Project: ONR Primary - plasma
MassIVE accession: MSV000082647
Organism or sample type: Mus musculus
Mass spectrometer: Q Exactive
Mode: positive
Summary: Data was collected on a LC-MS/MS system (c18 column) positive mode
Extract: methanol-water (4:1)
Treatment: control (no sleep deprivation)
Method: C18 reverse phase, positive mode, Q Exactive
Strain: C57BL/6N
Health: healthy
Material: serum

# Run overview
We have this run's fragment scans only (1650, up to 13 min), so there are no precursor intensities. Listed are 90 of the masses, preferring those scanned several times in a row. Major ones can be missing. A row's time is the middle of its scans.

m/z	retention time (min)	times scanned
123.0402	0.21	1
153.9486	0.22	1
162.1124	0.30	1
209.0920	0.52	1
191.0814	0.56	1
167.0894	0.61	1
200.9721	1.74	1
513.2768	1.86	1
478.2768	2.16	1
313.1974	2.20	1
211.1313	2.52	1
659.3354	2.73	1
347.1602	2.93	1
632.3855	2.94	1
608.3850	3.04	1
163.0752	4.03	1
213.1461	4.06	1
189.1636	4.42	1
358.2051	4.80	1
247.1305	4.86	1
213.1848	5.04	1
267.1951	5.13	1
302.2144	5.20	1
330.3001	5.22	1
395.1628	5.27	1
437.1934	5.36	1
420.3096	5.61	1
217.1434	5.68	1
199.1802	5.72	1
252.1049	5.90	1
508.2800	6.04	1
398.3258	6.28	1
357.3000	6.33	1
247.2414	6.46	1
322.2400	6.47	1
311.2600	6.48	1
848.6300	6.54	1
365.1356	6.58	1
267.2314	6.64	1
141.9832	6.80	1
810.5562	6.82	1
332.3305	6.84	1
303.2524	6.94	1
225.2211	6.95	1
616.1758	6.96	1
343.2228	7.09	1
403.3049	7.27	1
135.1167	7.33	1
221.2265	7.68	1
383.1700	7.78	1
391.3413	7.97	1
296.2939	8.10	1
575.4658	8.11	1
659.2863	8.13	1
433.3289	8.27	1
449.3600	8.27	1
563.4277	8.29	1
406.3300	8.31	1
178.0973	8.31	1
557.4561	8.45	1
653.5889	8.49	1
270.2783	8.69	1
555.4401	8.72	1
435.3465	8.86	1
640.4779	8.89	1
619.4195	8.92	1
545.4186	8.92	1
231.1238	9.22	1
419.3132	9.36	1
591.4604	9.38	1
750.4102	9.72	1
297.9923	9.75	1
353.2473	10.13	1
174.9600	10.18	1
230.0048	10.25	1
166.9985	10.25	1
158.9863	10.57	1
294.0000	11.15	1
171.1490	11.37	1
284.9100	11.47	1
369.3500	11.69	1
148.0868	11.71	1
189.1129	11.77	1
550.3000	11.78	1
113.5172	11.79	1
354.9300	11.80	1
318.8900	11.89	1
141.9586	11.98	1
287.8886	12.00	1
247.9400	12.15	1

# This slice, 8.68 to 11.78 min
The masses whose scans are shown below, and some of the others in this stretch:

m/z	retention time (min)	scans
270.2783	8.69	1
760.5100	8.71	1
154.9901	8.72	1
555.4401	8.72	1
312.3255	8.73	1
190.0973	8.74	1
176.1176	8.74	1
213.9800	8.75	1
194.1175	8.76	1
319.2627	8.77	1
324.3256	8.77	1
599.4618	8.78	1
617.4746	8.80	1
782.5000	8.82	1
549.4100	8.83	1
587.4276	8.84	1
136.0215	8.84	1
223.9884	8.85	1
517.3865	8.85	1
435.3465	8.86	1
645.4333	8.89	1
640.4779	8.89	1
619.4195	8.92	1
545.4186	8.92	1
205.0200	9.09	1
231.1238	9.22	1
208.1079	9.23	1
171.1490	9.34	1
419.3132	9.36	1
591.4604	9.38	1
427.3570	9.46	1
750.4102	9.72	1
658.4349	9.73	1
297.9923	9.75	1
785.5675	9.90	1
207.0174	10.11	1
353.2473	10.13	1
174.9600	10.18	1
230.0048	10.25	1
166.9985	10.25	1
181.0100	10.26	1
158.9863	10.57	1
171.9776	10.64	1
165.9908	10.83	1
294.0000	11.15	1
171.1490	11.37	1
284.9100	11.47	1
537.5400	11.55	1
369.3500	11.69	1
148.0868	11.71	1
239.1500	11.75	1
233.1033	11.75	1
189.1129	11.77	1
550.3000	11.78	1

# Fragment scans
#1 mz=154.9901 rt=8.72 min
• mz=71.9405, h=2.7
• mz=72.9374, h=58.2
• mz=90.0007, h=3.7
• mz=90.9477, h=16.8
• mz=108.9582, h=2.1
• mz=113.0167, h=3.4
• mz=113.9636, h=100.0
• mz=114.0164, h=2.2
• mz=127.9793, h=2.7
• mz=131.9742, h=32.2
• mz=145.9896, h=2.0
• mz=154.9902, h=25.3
Likely inorganic or metal-containing ion. (p = 0.80)

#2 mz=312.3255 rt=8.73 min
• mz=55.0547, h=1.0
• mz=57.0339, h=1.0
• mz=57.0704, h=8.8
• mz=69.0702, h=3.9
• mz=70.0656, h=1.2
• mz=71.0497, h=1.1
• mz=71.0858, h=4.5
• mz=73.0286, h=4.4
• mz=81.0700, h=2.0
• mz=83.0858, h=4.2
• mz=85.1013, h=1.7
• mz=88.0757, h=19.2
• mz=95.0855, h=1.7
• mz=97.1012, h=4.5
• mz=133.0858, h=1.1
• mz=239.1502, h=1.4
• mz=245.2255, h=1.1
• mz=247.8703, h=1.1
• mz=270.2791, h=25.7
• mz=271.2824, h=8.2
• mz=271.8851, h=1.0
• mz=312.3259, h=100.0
Best ion formula, uncertain: C20H42NO+. (p = 0.69).
Assigned peaks: 55.0547 C4H7+; 57.0704 C4H9+; 69.0702 C5H9+; 70.0656 C4H8N+; 71.0497 C4H7O+; 71.0858 C5H11+; 81.0700 C6H9+; 83.0858 C6H11+; 85.1013 C6H13+; 88.0757 C4H10NO+; 95.0855 C7H11+; 97.1012 C7H13+; 270.2791 C17H36NO+ loss of C3H6; 312.3259 precursor

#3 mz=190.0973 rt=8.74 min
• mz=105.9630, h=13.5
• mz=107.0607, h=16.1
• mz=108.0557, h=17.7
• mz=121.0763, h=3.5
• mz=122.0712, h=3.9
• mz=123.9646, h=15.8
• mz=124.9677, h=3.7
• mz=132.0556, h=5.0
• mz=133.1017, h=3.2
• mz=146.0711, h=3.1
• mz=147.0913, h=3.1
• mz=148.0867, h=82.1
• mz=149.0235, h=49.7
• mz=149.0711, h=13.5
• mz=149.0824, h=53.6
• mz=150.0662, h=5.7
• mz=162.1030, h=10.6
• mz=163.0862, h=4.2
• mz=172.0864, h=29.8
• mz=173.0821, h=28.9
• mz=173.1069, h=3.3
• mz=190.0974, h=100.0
Likely formula C10H11N3O ([M+H]+, ion C10H12N3O+). (p = 0.79).
Possible structures for C10H11N3O [M+H]+ (probability): 2-(4-aminophenyl)-5-methyl-4H-pyrazol-3-one, CC1=NN(c2ccc(N)cc2)C(=O)C1 (21%); something else (79%)
Assigned peaks: 107.0607 C6H7N2+ loss of C4H5NO; 108.0557 C5H6N3+ loss of C5H6O; 121.0763 C7H9N2+ loss of C3H3NO; 122.0712 C6H8N3+ loss of C4H4O; 132.0556 C7H6N3+ loss of C3H6O; 148.0867 C8H10N3+ loss of C2H2O; 149.0711 C8H9N2O+ loss of C2H3N; 150.0662 C7H8N3O+ loss of C3H4; 162.1030 C9H12N3+ loss of CO; 163.0862 C9H11N2O+ loss of HCN; 172.0864 C10H10N3+ loss of H2O; 190.0974 precursor

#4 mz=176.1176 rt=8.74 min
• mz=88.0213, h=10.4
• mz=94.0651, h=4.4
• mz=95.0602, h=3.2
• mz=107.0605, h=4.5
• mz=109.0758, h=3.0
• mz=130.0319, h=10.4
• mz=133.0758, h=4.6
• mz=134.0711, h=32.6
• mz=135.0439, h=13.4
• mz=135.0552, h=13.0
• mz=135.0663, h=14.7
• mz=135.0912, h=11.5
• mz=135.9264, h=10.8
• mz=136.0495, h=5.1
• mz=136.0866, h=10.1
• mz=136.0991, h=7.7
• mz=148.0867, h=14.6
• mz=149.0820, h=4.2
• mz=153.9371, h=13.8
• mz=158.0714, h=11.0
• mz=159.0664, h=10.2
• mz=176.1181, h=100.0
Best ion formula, uncertain: C10H14N3+.

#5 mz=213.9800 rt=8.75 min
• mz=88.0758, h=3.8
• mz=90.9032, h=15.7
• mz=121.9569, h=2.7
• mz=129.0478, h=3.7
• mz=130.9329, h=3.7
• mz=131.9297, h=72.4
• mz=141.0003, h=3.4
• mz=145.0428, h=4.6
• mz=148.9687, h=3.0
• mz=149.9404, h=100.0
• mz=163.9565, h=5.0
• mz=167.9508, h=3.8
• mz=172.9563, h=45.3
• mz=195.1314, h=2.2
Likely inorganic or metal-containing ion. (p = 0.80)

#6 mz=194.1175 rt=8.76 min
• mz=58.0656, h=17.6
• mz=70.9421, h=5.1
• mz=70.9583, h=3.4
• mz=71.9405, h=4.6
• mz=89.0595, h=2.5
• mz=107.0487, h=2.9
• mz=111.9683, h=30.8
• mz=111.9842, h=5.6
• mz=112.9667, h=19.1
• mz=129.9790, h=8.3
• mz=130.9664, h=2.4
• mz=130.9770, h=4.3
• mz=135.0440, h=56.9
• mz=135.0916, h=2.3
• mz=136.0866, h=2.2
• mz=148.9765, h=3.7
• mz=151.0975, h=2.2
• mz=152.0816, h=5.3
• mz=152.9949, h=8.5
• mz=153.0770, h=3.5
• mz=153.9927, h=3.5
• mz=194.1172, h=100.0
[M]+ of C11H16NO2; best candidate, uncertain: (4-carboxyphenyl)methyl-trimethylazanium, C[N+](C)(C)Cc1ccc(C(=O)O)cc1. (p = 0.50).
Possible structures for C11H16NO2 [M]+ (probability): (4-carboxyphenyl)methyl-trimethylazanium, C[N+](C)(C)Cc1ccc(C(=O)O)cc1 (50%); something else (50%)
Assigned peaks: 58.0656 C3H8N+ loss of C8H8O2; 107.0487 C7H7O+ loss of C4H9NO; 135.0440 C8H7O2+ loss of C3H9N; 194.1172 precursor

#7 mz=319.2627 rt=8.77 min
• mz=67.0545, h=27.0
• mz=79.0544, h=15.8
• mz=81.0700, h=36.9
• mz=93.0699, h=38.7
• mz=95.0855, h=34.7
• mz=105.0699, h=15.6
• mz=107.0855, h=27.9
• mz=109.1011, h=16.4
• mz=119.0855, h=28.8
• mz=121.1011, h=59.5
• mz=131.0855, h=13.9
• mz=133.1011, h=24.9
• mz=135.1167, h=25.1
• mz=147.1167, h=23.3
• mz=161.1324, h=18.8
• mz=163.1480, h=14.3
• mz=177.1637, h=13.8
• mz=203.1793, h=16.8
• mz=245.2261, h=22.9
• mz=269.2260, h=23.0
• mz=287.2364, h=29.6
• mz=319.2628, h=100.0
Tentatively the lipid FA 20:3;O methyl ester (C21H36O3, [M+H-H2O]+). (p = 0.74).
Assigned peaks: 67.0545 C5H7+; 79.0544 C6H7+; 81.0700 C6H9+; 93.0699 C7H9+; 95.0855 C7H11+; 105.0699 C8H9+; 107.0855 C8H11+; 109.1011 C8H13+; 119.0855 C9H11+; 121.1011 C9H13+ loss of C12H22O2; 131.0855 C10H11+ loss of C11H24O2; 133.1011 C10H13+ loss of C11H22O2; 135.1167 C10H15+ loss of C11H20O2; 147.1167 C11H15+ loss of C10H20O2; 161.1324 C12H17+ loss of C9H18O2; 163.1480 C12H19+ loss of C9H16O2; 177.1637 C13H21+ loss of C8H14O2; 203.1793 C15H23+ loss of C6H12O2; 245.2261 C18H29+ loss of C3H6O2; 269.2260 C20H29+; 287.2364 C20H31O+ loss of CH4O; 319.2628 precursor

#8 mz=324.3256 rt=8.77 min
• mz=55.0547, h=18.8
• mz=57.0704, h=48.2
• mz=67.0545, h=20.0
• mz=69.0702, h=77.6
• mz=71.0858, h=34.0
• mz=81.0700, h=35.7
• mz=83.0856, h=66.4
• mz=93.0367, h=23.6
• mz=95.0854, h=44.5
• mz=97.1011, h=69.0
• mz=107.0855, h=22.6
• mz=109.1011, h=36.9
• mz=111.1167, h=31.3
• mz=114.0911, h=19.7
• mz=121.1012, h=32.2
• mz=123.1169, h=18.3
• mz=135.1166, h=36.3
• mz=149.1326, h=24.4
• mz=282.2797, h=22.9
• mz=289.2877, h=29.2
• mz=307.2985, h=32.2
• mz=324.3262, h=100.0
Probably FA 21:1 amide, C21H41NO, as [M+H]+. (p = 0.74).
Assigned peaks: 55.0547 C4H7+; 57.0704 C4H9+; 67.0545 C5H7+; 69.0702 C5H9+; 71.0858 C5H11+; 81.0700 C6H9+; 83.0856 C6H11+; 95.0854 C7H11+; 97.1011 C7H13+; 107.0855 C8H11+; 109.1011 C8H13+; 111.1167 C8H15+; 114.0911 C6H12NO+; 121.1012 C9H13+; 123.1169 C9H15+; 135.1166 C10H15+; 149.1326 C11H17+; 282.2797 C18H36NO+ loss of C3H6; 307.2985 C21H39O+ loss of NH3; 324.3262 precursor

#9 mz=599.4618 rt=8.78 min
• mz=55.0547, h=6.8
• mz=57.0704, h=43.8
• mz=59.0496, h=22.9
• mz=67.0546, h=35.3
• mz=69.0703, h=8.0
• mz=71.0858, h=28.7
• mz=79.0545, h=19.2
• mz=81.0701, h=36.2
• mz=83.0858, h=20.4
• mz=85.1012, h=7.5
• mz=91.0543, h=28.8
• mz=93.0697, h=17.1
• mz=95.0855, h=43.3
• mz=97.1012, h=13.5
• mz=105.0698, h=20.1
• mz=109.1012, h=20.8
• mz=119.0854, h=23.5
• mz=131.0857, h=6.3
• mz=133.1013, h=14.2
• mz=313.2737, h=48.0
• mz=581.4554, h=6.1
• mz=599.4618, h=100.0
By mass alone: 133.1013 C10H13+, 131.0857 C10H11+, 119.0854 C9H11+, 109.1012 C8H13+, 105.0698 C8H9+, 97.1012 C7H13+, 95.0855 C7H11+, 93.0697 C7H9+, 91.0543 C7H7+, 85.1012 C6H13+, 83.0858 C6H11+, 81.0701 C6H9+, 79.0545 C6H7+, 71.0858 C5H11+, 69.0703 C5H9+, 67.0546 C5H7+, 59.0496 C3H7O+, 57.0704 C4H9+, 55.0547 C4H7+. Commonly read as 91.0543 (benzyl or tropylium), though other structures fit.

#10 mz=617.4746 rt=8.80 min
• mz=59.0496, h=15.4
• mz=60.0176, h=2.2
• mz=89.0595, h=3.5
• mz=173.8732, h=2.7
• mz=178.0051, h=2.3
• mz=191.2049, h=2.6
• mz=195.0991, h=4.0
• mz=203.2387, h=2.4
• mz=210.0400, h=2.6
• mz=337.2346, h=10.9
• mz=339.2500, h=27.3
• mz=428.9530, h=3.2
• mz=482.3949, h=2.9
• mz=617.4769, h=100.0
Best ion formula, uncertain: C36H66NaO6+. (p = 0.72).
Assigned peaks: 59.0496 C3H7O+; 195.0991 C9H16NaO3+; 337.2346 C18H34NaO4+; 339.2500 C18H36NaO4+; 617.4769 precursor

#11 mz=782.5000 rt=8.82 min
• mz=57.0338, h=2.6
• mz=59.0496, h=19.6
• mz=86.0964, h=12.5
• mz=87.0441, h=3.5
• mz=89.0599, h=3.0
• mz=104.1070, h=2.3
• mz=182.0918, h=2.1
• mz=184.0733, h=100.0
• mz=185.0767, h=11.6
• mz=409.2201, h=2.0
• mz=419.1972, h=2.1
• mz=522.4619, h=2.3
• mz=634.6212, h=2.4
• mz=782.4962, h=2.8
Best ion formula, uncertain: C42H73NO10P+. (p = 0.56).
Assigned peaks: 59.0496 C3H7O+; 86.0964 C5H12N+; 184.0733 C5H15NO4P+; 782.4962 precursor

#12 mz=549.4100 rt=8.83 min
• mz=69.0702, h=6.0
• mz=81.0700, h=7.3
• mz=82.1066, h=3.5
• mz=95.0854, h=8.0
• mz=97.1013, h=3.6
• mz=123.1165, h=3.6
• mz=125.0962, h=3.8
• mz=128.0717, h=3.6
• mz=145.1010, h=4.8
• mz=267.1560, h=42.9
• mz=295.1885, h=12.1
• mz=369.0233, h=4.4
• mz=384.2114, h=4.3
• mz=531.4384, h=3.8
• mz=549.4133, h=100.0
By mass alone: 145.1010 C11H13+, 125.0962 C8H13O+, 123.1165 C9H15+, 97.1013 C7H13+, 95.0854 C7H11+, 81.0700 C6H9+, 69.0702 C5H9+.

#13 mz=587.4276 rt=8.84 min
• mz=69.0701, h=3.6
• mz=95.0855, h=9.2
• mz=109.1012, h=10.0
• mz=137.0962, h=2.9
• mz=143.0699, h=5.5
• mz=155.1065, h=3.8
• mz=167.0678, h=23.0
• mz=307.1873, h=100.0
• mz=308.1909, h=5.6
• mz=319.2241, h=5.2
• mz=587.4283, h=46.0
By mass alone: 143.0699 C7H11O3+, 109.1012 C8H13+, 95.0855 C7H11+. Candidate ion formulas, none certain: C34H60NaO6+, score 0.25.

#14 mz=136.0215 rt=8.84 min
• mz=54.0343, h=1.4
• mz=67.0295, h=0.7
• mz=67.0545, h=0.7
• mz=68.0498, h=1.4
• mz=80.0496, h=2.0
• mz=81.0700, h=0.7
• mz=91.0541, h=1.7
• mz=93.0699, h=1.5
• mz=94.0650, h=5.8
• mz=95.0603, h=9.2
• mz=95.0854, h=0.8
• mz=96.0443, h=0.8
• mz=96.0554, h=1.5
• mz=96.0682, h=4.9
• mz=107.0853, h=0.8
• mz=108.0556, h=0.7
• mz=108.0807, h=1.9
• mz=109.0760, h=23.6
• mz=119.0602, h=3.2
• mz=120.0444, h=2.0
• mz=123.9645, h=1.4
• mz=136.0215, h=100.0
Best ion formula, uncertain: C7H6NS+. The call may need more than this one scan.

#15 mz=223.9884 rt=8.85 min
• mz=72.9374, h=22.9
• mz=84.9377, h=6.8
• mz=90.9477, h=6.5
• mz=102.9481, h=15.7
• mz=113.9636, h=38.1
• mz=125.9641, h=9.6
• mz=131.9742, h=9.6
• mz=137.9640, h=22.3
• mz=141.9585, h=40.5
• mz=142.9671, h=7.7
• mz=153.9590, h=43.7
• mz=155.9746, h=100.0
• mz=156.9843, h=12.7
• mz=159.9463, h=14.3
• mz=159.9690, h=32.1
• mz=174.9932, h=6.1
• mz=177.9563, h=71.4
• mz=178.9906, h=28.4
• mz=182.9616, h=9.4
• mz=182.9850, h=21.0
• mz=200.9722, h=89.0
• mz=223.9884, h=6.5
Likely inorganic or metal-containing ion. (p = 0.80)

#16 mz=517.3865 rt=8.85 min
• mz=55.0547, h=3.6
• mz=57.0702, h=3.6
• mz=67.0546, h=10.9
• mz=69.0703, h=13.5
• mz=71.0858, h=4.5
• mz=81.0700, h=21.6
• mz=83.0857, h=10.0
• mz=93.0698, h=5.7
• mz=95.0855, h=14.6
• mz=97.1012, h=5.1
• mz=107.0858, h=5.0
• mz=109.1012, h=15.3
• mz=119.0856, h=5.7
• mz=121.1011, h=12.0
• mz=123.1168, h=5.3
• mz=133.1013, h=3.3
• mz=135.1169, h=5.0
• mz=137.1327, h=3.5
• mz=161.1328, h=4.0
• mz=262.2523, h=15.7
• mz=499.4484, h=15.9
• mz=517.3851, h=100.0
By mass alone: 161.1328 C12H17+, 137.1327 C10H17+, 135.1169 C10H15+, 133.1013 C10H13+, 123.1168 C9H15+, 121.1011 C9H13+, 119.0856 C9H11+, 109.1012 C8H13+, 107.0858 C8H11+, 97.1012 C7H13+, 95.0855 C7H11+, 93.0698 C7H9+, 83.0857 C6H11+, 81.0700 C6H9+, 71.0858 C5H11+, 69.0703 C5H9+, 67.0546 C5H7+, 57.0702 C4H9+, 55.0547 C4H7+.

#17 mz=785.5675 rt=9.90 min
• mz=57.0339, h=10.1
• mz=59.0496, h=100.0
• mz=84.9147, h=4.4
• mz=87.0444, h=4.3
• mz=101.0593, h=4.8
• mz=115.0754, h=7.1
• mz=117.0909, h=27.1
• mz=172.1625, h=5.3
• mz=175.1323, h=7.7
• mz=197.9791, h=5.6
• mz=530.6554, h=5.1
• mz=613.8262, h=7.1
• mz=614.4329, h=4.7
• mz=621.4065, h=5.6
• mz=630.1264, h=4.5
By mass alone: 117.0909 C6H13O2+, 115.0754 C6H11O2+, 59.0496 C3H7O+, 57.0339 C3H5O+.

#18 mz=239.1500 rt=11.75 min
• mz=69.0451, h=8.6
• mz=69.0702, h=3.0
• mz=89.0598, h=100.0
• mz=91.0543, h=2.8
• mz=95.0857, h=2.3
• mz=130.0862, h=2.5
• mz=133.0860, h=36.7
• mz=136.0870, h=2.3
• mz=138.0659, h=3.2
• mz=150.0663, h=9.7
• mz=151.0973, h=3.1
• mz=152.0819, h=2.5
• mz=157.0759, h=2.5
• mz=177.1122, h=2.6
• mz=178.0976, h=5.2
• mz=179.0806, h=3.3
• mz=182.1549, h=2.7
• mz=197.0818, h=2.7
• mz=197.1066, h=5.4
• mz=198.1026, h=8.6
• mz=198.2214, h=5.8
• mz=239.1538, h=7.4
By mass alone: 133.0860 C6H13O3+, 89.0598 C4H9O2+, 69.0451 C3H5N2+. Commonly read as 133.0860 (polyethylene glycol unit), 89.0598 (polyethylene glycol unit), though other structures fit.

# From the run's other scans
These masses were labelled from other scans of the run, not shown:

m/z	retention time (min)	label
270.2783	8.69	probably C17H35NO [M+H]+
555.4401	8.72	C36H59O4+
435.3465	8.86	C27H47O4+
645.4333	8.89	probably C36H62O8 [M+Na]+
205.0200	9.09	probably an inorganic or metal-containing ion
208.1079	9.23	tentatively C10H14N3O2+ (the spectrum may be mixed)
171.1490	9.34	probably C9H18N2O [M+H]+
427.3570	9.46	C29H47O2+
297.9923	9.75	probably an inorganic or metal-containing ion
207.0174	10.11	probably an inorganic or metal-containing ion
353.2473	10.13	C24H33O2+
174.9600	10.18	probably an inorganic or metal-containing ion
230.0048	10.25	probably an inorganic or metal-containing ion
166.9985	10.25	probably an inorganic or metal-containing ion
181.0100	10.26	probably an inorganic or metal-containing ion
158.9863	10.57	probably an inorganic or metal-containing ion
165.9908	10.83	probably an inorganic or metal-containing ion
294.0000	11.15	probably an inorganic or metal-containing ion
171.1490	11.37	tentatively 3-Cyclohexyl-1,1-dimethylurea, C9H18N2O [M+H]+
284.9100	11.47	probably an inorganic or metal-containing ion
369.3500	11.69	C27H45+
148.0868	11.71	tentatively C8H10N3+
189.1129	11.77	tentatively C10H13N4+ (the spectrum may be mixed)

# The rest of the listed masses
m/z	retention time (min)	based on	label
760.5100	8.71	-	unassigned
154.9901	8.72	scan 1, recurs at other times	probably an inorganic or metal-containing ion (perhaps background, or a peak's tail)
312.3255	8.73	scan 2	tentatively C20H42NO+
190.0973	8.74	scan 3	probably C10H11N3O [M+H]+
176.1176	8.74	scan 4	tentatively C10H14N3+
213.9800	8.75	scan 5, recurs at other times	probably an inorganic or metal-containing ion (perhaps background, or a peak's tail)
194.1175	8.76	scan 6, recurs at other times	tentatively (4-carboxyphenyl)methyl-trimethylazanium, C11H16NO2 [M]+, usually a lab contaminant (perhaps background, or a peak's tail)
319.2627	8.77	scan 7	tentatively FA 20:3;O methyl ester, C21H36O3 [M+H-H2O]+
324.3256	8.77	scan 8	likely FA 21:1 amide, C21H41NO [M+H]+
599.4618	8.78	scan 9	unassigned
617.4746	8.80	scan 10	tentatively C36H66NaO6+
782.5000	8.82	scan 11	tentatively C42H73NO10P+
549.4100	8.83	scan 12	unassigned
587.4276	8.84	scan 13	unassigned
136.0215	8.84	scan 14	tentatively C7H6NS+
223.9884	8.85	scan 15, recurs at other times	probably an inorganic or metal-containing ion (perhaps background, or a peak's tail)
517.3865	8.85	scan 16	unassigned
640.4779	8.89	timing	probably [M+NH4]+ of the molecule that gives 645.4333 (C36H62O8)
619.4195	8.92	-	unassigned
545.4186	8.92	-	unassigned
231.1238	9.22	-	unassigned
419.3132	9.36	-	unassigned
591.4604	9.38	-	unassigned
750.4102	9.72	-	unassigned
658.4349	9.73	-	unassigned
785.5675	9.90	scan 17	unassigned
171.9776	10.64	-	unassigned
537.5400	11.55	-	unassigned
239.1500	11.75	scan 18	unassigned
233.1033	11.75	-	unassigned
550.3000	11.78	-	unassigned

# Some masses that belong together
- At 8.89 min, 2 masses probably come from one molecule, C36H62O8: 645.4333 [M+Na]+ and 640.4779 [M+NH4]+.